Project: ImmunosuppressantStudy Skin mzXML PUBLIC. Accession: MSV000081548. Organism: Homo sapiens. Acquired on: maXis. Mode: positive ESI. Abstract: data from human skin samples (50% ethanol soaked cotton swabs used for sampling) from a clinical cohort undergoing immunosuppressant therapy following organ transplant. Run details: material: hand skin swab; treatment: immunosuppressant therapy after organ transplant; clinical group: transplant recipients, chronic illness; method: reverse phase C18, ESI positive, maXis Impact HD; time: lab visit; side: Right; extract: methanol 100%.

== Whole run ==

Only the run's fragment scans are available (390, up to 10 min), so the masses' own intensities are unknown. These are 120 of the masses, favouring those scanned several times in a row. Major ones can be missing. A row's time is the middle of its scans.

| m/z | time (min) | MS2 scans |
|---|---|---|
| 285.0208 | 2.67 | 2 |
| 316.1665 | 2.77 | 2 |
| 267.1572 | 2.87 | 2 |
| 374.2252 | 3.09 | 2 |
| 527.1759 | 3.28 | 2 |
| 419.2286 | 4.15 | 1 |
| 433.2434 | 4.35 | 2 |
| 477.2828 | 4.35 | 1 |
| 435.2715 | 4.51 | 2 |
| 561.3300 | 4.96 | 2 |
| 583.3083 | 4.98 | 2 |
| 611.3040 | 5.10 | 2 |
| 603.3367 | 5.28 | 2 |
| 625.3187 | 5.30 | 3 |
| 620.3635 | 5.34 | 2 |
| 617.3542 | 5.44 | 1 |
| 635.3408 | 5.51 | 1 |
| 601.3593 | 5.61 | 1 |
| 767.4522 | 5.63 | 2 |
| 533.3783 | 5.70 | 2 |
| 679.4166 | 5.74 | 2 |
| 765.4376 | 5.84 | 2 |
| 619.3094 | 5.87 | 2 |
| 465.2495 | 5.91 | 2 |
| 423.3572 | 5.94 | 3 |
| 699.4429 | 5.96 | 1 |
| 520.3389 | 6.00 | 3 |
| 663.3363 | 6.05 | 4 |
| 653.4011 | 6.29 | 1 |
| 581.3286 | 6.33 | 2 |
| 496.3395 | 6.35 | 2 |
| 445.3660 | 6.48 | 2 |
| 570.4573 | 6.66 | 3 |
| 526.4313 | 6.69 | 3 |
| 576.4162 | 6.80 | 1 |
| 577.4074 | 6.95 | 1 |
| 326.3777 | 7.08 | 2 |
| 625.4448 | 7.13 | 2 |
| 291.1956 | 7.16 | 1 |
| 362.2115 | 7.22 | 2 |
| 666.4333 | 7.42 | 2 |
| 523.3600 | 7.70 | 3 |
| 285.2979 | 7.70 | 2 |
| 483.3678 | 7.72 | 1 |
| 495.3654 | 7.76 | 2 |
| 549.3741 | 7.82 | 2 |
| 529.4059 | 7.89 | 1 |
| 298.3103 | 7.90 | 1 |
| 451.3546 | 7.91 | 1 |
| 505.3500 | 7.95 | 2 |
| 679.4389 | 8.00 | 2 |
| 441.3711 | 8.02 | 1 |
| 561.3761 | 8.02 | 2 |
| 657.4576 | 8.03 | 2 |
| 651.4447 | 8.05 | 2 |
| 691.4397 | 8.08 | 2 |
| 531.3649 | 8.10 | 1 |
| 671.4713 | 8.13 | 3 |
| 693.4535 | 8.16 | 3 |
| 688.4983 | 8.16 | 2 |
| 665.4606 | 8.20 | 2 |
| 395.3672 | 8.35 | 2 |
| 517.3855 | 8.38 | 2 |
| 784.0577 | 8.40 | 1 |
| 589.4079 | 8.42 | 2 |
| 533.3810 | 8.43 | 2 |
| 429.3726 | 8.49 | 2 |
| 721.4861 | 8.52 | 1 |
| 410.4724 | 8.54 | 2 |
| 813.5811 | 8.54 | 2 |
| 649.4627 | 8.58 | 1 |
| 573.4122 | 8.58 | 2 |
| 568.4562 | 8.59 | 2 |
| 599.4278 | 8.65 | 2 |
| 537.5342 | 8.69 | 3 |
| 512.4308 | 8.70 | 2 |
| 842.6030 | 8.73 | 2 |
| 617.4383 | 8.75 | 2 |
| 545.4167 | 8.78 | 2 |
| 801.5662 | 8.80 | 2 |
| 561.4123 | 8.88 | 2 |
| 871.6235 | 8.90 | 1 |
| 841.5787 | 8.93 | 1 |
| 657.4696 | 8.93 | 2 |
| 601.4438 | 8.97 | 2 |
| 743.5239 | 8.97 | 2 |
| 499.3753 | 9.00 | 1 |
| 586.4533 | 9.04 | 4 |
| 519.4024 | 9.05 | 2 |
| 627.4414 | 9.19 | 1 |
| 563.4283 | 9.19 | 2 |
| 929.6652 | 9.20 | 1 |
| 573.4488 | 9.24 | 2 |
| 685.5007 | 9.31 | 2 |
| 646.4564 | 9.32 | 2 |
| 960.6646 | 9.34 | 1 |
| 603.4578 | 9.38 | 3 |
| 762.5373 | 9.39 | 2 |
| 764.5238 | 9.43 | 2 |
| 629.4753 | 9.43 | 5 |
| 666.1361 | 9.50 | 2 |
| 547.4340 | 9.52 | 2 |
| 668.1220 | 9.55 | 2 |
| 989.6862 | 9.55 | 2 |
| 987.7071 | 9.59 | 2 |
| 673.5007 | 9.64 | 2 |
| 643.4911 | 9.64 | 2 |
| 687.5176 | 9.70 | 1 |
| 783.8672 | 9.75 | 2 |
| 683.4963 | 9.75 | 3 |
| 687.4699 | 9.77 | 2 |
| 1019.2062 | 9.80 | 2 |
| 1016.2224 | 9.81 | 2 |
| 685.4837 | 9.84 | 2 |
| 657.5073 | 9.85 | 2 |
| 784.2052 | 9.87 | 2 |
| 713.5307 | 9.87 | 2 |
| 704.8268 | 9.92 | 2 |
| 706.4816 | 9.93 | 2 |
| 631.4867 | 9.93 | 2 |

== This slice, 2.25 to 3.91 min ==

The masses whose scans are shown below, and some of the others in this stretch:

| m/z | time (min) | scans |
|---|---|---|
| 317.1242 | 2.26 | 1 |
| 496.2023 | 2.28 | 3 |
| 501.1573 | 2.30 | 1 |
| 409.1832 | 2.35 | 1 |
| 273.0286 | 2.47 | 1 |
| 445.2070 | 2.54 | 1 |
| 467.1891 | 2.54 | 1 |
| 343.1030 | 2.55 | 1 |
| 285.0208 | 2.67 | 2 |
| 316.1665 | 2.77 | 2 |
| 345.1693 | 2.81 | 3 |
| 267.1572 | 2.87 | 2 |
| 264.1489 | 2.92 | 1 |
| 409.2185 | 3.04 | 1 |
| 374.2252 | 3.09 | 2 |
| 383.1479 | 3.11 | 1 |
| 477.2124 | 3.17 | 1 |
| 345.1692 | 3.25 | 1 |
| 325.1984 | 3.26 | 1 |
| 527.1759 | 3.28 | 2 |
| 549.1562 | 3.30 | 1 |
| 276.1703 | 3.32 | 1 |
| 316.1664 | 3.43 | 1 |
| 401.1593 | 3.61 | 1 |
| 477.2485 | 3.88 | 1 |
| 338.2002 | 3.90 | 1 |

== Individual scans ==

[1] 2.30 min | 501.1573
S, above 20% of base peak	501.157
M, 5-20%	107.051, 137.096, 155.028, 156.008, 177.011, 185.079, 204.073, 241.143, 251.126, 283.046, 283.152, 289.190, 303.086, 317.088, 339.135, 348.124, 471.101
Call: Best ion formula, uncertain: C20H30NaO13+. A better scan would help confirm this.

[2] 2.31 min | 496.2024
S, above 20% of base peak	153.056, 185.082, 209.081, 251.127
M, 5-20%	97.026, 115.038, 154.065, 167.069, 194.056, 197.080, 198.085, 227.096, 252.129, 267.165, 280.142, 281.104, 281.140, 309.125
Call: [M+NH4]+ of C20H30O13; probably Kelampayoside A, COc1cc(OC2OC(COC3OCC(O)(CO)C3O)C(O)C(O)C2O)cc(OC)c1OC or a near isomer.
Annotated peaks: 281.140 = C15H21O5+; 251.127 = C14H19O4+; 227.096 = C14H13NO2+•; 209.081 = C11H13O4+; 197.080 = C10H13O4+; 185.082 = C9H13O4+; 167.069 = C9H11O3+; 154.065 = C11H8N+; 115.038 = C5H7O3+
Chance of each structure for C20H30O13 [M+NH4]+: Kelampayoside A, COc1cc(OC2OC(COC3OCC(O)(CO)C3O)C(O)C(O)C2O)cc(OC)c1OC 18%; COc1cc(OC2OC(COC3OCC(O)C(O)C3O)C(O)C(O)C2O)cc(OC)c1OC 15%; COc1cc(OC2OC(COC3OC(CO)C(O)C3O)C(O)C(O)C2O)cc(OC)c1OC 6%; other 61%

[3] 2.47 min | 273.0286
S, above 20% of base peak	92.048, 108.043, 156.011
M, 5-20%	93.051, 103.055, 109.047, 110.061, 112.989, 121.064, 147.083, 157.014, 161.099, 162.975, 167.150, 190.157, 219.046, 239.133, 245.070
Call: Fragments with one fitting formula: 110.061 C6H8NO+. Formula candidates: C8H9N4O5S+, score 0.11.

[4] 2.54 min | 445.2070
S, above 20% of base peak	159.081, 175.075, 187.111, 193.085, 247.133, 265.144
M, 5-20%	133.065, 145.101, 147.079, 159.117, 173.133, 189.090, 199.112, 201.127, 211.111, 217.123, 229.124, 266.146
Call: Level 2: C21H32O10 | [M+H]+ | CC(C=CC1(O)C2(C)COC1(C)CC(OC1OC(CO)C(O)C(O)C1O)C2)=CC(=O)O Stereochemistry is not determined. Compound class: Lipids and lipid-like molecules / Prenol lipids.
Annotated peaks: 265.144 = C15H21O4+ (loss of C6H12O6); 247.133 = C15H19O3+ (loss of C6H14O7); 229.124 = C15H17O2+; 217.123 = C14H17O2+; 211.111 = C15H15O+; 201.127 = C14H17O+; 199.112 = C14H15O+; 193.085 = C11H13O3+; 187.111 = C13H15O+; 175.075 = C11H11O2+; 173.133 = C13H17+; 159.117 = C12H15+; 159.081 = C11H11O+; 147.079 = C10H11O+; 145.101 = C11H13+; 133.065 = C9H9O+

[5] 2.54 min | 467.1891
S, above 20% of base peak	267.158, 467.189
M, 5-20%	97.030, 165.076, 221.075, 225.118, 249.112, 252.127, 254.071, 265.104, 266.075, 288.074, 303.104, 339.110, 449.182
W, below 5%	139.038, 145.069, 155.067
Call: Comes out with scan 4, and together they fit one molecule, C21H32O10, as [M+H]+ there and [M+Na]+ here. The ion is then C21H32NaO10+.
Annotated peaks: 467.189 = C21H32NaO10+ precursor; 339.110 = C16H19O8+; 303.104 = C11H20NaO8+ (loss of C10H12O2); 266.075 = C11H15NaO6+•; 265.104 = C12H18NaO5+; 249.112 = C14H17O4+; 165.076 = C6H13O5+; 155.067 = C6H12NaO3+; 139.038 = C7H7O3+

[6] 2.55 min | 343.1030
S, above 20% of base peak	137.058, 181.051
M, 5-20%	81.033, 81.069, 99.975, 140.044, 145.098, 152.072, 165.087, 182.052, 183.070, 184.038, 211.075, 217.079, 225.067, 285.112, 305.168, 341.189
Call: Likely formula C15H18O9 ([M+H]+, ion C15H19O9+). A better scan would help confirm this.
Annotated peaks: 211.075 = C14H11O2+; 184.038 = C8H8O5+•; 181.051 = C9H9O4+ (loss of C6H10O5); 81.033 = C5H5O+

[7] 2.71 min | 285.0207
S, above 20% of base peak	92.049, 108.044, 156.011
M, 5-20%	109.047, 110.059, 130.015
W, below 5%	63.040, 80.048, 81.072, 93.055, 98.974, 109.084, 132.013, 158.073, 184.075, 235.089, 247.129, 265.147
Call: [M+H]+ of C10H9ClN4O2S, probably Sulfachloropyridazine, Nc1ccc(S(=O)(=O)Nc2ccc(Cl)nn2)cc1. Likely class: Benzene and substituted derivatives.
Annotated peaks: 156.011 = C6H6NO2S+ from *S(=O)(=O)c1ccc(N)cc1; 110.059 = C4H6N4+•; 108.044 = C6H6NO+ (loss of C4H4ClN3OS); 98.974 = C3ClN2+ (loss of C7H10N2O2S); 92.049 = C6H6N+ from *c1ccc(N)cc1
Chance of each structure for C10H9ClN4O2S [M+H]+: Sulfachloropyridazine, Nc1ccc(S(=O)(=O)Nc2ccc(Cl)nn2)cc1 87%; Sulfaclozine, Nc1ccc(S(=O)(=O)Nc2cncc(Cl)n2)cc1 5%; other 8%

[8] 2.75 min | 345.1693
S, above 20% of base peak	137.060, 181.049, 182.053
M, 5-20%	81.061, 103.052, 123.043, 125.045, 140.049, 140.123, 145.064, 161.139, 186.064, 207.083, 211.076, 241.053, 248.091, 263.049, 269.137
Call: Likely formula C20H24O5 ([M+H]+, ion C20H25O5+).
Annotated peaks: 269.137 = C14H21O5+ (loss of C6H4); 211.076 = C14H11O2+ (loss of C6H14O3); 181.049 = C9H9O4+ (loss of C11H16O); 145.064 = C10H9O+; 137.060 = C8H9O2+; 125.045 = C3H9O5+; 123.043 = C7H7O2+
Chance of each structure for C20H24O5 [M+H]+: 3,4-Divanillyltetrahydrofuran, COc1cc(CC2COCC2Cc2ccc(O)c(OC)c2)ccc1O 14%; other 86%

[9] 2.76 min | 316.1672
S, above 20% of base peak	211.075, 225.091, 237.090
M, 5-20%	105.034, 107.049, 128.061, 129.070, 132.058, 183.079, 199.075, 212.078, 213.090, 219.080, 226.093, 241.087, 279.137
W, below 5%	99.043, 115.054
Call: Likely metal adduct ion.

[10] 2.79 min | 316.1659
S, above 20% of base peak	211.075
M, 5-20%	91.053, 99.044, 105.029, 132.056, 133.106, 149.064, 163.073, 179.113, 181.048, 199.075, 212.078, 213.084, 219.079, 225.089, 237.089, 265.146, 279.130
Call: Formula candidates: C17H22N3O3+, score 0.39.

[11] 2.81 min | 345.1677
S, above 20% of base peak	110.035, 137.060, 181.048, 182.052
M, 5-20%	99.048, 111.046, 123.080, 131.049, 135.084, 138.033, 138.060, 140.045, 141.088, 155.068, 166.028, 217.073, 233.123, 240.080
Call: The ion is C20H25O5+. A better scan would help confirm this.

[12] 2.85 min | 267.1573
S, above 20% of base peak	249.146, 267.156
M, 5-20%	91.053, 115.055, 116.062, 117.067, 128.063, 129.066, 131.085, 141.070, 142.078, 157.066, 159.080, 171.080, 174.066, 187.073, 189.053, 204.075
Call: Unknown.

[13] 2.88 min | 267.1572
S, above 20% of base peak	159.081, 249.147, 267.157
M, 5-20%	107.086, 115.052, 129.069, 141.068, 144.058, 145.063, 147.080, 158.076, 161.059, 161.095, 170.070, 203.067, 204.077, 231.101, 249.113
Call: Precursor loses H2O to 249.147. Formula candidates: C13H24NaO4+, score 0.13.

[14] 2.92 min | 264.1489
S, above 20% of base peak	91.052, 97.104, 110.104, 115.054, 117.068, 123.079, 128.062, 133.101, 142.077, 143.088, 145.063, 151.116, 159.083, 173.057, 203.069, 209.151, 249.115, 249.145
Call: Fragments with one fitting formula: 133.101 C10H13+, 115.054 C9H7+.

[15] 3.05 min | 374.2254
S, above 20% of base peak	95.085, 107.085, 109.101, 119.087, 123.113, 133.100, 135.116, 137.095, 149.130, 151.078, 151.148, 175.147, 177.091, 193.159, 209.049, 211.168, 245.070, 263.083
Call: Fragments with one fitting formula: 151.148 C11H19+, 119.087 C9H11+, 109.101 C8H13+, 107.085 C8H11+, 95.085 C7H11+.

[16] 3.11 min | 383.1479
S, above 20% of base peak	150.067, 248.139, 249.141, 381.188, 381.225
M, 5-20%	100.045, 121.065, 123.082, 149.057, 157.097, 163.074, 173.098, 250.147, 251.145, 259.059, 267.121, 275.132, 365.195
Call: Fragments with one fitting formula: 121.065 C8H9O+.

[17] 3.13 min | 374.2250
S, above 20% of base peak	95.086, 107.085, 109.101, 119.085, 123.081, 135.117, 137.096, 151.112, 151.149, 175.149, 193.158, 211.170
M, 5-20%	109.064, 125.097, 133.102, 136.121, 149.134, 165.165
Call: Fragments with one fitting formula: 165.165 C12H21+, 151.149 C11H19+, 149.134 C11H17+, 135.117 C10H15+, 133.102 C10H13+, 125.097 C8H13O+, 119.085 C9H11+, 109.101 C8H13+, 107.085 C8H11+, 95.086 C7H11+.

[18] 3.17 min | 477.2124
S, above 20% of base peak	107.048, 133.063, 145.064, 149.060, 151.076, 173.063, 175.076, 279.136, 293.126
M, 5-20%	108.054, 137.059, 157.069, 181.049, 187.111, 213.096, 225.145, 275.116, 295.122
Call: Best ion formula, uncertain: C25H33O9+.

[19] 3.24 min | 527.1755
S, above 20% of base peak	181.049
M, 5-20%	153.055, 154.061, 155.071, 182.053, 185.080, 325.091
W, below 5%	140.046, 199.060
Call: Tentatively COc1cc(C(=O)OCC2OC(Oc3cc(OC)c(OC)c(OC)c3)C(O)C(O)C2O)cc(OC)c1O or a related isomer (C24H30O13, [M+H]+). Likely class: Tannins.
Annotated peaks: 325.091 = C15H17O8+; 199.060 = C9H11O5+; 185.080 = C9H13O4+; 181.049 = C9H9O4+; 155.071 = C8H11O3+; 153.055 = C8H9O3+
Chance of each structure for C24H30O13 [M+H]+: COc1cc(C(=O)OCC2OC(Oc3cc(OC)c(OC)c(OC)c3)C(O)C(O)C2O)cc(OC)c1O 12%; COc1cc(OC)c(OC2OC(COC(=O)c3cc(OC)c(O)c(OC)c3)C(O)C(O)C2O)c(OC)c1 (in silico) 4%; other 84%

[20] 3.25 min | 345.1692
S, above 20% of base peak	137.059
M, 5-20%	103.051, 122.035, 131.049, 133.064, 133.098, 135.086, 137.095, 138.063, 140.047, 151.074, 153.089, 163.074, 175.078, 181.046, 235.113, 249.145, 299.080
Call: Likely formula C20H24O5 ([M+H]+, ion C20H25O5+).
Annotated peaks: 235.113 = C17H15O+; 140.047 = C7H8O3+•; 137.059 = C8H9O2+; 133.064 = C9H9O+; 131.049 = C9H7O+; 122.035 = C7H6O2+•
Chance of each structure: 3,4-Divanillyltetrahydrofuran, COc1cc(CC2COCC2Cc2ccc(O)c(OC)c2)ccc1O as [M+H]+ 14%; Secoisolariciresinol, COc1cc(CC(CO)C(CO)Cc2ccc(O)c(OC)c2)ccc1O as [M+H-H2O]+ 5%; other 81%

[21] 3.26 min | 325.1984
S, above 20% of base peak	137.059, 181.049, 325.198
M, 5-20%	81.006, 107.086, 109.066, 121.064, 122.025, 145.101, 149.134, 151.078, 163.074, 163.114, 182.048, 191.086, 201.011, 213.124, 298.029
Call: Fragments with one fitting formula: 145.101 C11H13+, 107.086 C8H11+.

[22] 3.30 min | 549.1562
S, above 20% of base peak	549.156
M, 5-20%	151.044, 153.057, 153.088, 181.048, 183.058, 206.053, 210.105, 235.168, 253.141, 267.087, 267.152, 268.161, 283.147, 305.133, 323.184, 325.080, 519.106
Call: Elutes with scan 19, and together they fit one molecule, C24H30O13, as [M+H]+ there and [M+Na]+ here. So this ion is probably C24H30NaO13+.
Annotated peaks: 549.156 = C24H30NaO13+ precursor; 267.087 = C13H15O6+; 253.141 = C12H22NaO4+; 210.105 = C15H14O+•; 181.048 = C7H10NaO4+; 153.088 = C7H14NaO2+

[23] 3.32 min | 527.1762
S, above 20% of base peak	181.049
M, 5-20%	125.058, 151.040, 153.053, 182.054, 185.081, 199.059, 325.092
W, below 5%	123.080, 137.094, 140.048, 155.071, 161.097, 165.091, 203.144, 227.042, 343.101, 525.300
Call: Tentatively COc1cc(C(=O)OCC2OC(Oc3cc(OC)c(OC)c(OC)c3)C(O)C(O)C2O)cc(OC)c1O or a related isomer (C24H30O13, [M+H]+). Likely class: Tannins.
Annotated peaks: 325.092 = C15H17O8+; 185.081 = C9H13O4+; 181.049 = C9H9O4+; 155.071 = C8H11O3+
Chance of each structure for C24H30O13 [M+H]+: COc1cc(C(=O)OCC2OC(Oc3cc(OC)c(OC)c(OC)c3)C(O)C(O)C2O)cc(OC)c1O 12%; COc1cc(OC)c(OC2OC(COC(=O)c3cc(OC)c(O)c(OC)c3)C(O)C(O)C2O)c(OC)c1 (in silico) 4%; other 84%

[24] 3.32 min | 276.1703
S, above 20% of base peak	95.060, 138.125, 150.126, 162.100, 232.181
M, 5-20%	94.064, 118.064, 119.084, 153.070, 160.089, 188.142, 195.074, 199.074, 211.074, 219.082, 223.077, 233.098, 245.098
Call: Precursor loses CO2 to 232.181.

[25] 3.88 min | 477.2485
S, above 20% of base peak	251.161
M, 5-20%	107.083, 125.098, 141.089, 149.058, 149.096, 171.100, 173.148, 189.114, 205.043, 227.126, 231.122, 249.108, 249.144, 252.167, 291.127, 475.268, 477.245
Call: Best ion formula, uncertain: C26H37O8+. A better scan would help confirm this. Some main peaks are unassigned, so the spectrum may be mixed.

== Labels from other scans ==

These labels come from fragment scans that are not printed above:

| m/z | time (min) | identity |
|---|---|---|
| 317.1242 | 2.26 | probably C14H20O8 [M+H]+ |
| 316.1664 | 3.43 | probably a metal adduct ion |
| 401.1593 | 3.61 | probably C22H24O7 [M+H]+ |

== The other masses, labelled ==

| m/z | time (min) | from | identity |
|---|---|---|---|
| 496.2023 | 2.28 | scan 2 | likely Kelampayoside A or an isomer, C20H30O13 [M+NH4]+ |
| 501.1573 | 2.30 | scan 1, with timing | probably [M+Na]+ of the molecule that gives 496.2023 (likely Kelampayoside A or an isomer) |
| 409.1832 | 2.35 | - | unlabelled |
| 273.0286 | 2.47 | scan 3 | unlabelled |
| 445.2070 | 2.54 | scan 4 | putatively CC(C=CC1(O)C2(C)COC1(C)CC(OC1OC(CO)C(O)C(O)C1O)C2)=CC(=O)O or an isomer, C21H32O10 [M+H]+ |
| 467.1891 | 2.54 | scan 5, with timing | probably [M+Na]+ of the molecule that gives 445.2070 (C21H32O10) |
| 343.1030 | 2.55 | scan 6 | probably C15H18O9 [M+H]+ |
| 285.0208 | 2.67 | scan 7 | likely Sulfachloropyridazine, C10H9ClN4O2S [M+H]+, often an added standard |
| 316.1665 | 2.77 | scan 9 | probably a metal adduct ion |
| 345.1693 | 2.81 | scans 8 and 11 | probably C20H24O5 [M+H]+ |
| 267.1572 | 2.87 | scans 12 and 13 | unlabelled |
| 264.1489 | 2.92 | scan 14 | unlabelled |
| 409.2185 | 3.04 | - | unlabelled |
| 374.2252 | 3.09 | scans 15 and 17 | unlabelled |
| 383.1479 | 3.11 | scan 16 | unlabelled |
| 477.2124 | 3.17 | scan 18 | tentatively C25H33O9+ |
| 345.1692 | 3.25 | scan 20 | probably C20H24O5 [M+H]+ |
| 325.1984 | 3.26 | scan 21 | unlabelled |
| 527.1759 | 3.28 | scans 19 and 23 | tentatively COc1cc(C(=O)OCC2OC(Oc3cc(OC)c(OC)c(OC)c3)C(O)C(O)C2O)cc(OC)c1O or an isomer, C24H30O13 [M+H]+ |
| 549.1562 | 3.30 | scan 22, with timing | probably [M+Na]+ of the molecule that gives 527.1759 (C24H30O13) |
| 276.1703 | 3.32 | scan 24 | unlabelled |
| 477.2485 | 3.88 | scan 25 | tentatively C26H37O8+ (the spectrum may be mixed) |
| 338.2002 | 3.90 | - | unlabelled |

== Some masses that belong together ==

- At 2.28 min, 2 masses probably come from one molecule, likely Kelampayoside A or an isomer (C20H30O13): 496.2023 [M+NH4]+ and 501.1573 [M+Na]+.
- At 2.54 min, 2 masses probably come from one molecule, putatively CC(C=CC1(O)C2(C)COC1(C)CC(OC1OC(CO)C(O)C(O)C1O)C2)=CC(=O)O or an isomer (C21H32O10): 445.2070 [M+H]+ and 467.1891 [M+Na]+.
- At 3.28 min, 2 masses probably come from one molecule, tentatively COc1cc(C(=O)OCC2OC(Oc3cc(OC)c(OC)c(OC)c3)C(O)C(O)C2O)cc(OC)c1O or an isomer (C24H30O13): 527.1759 [M+H]+ and 549.1562 [M+Na]+.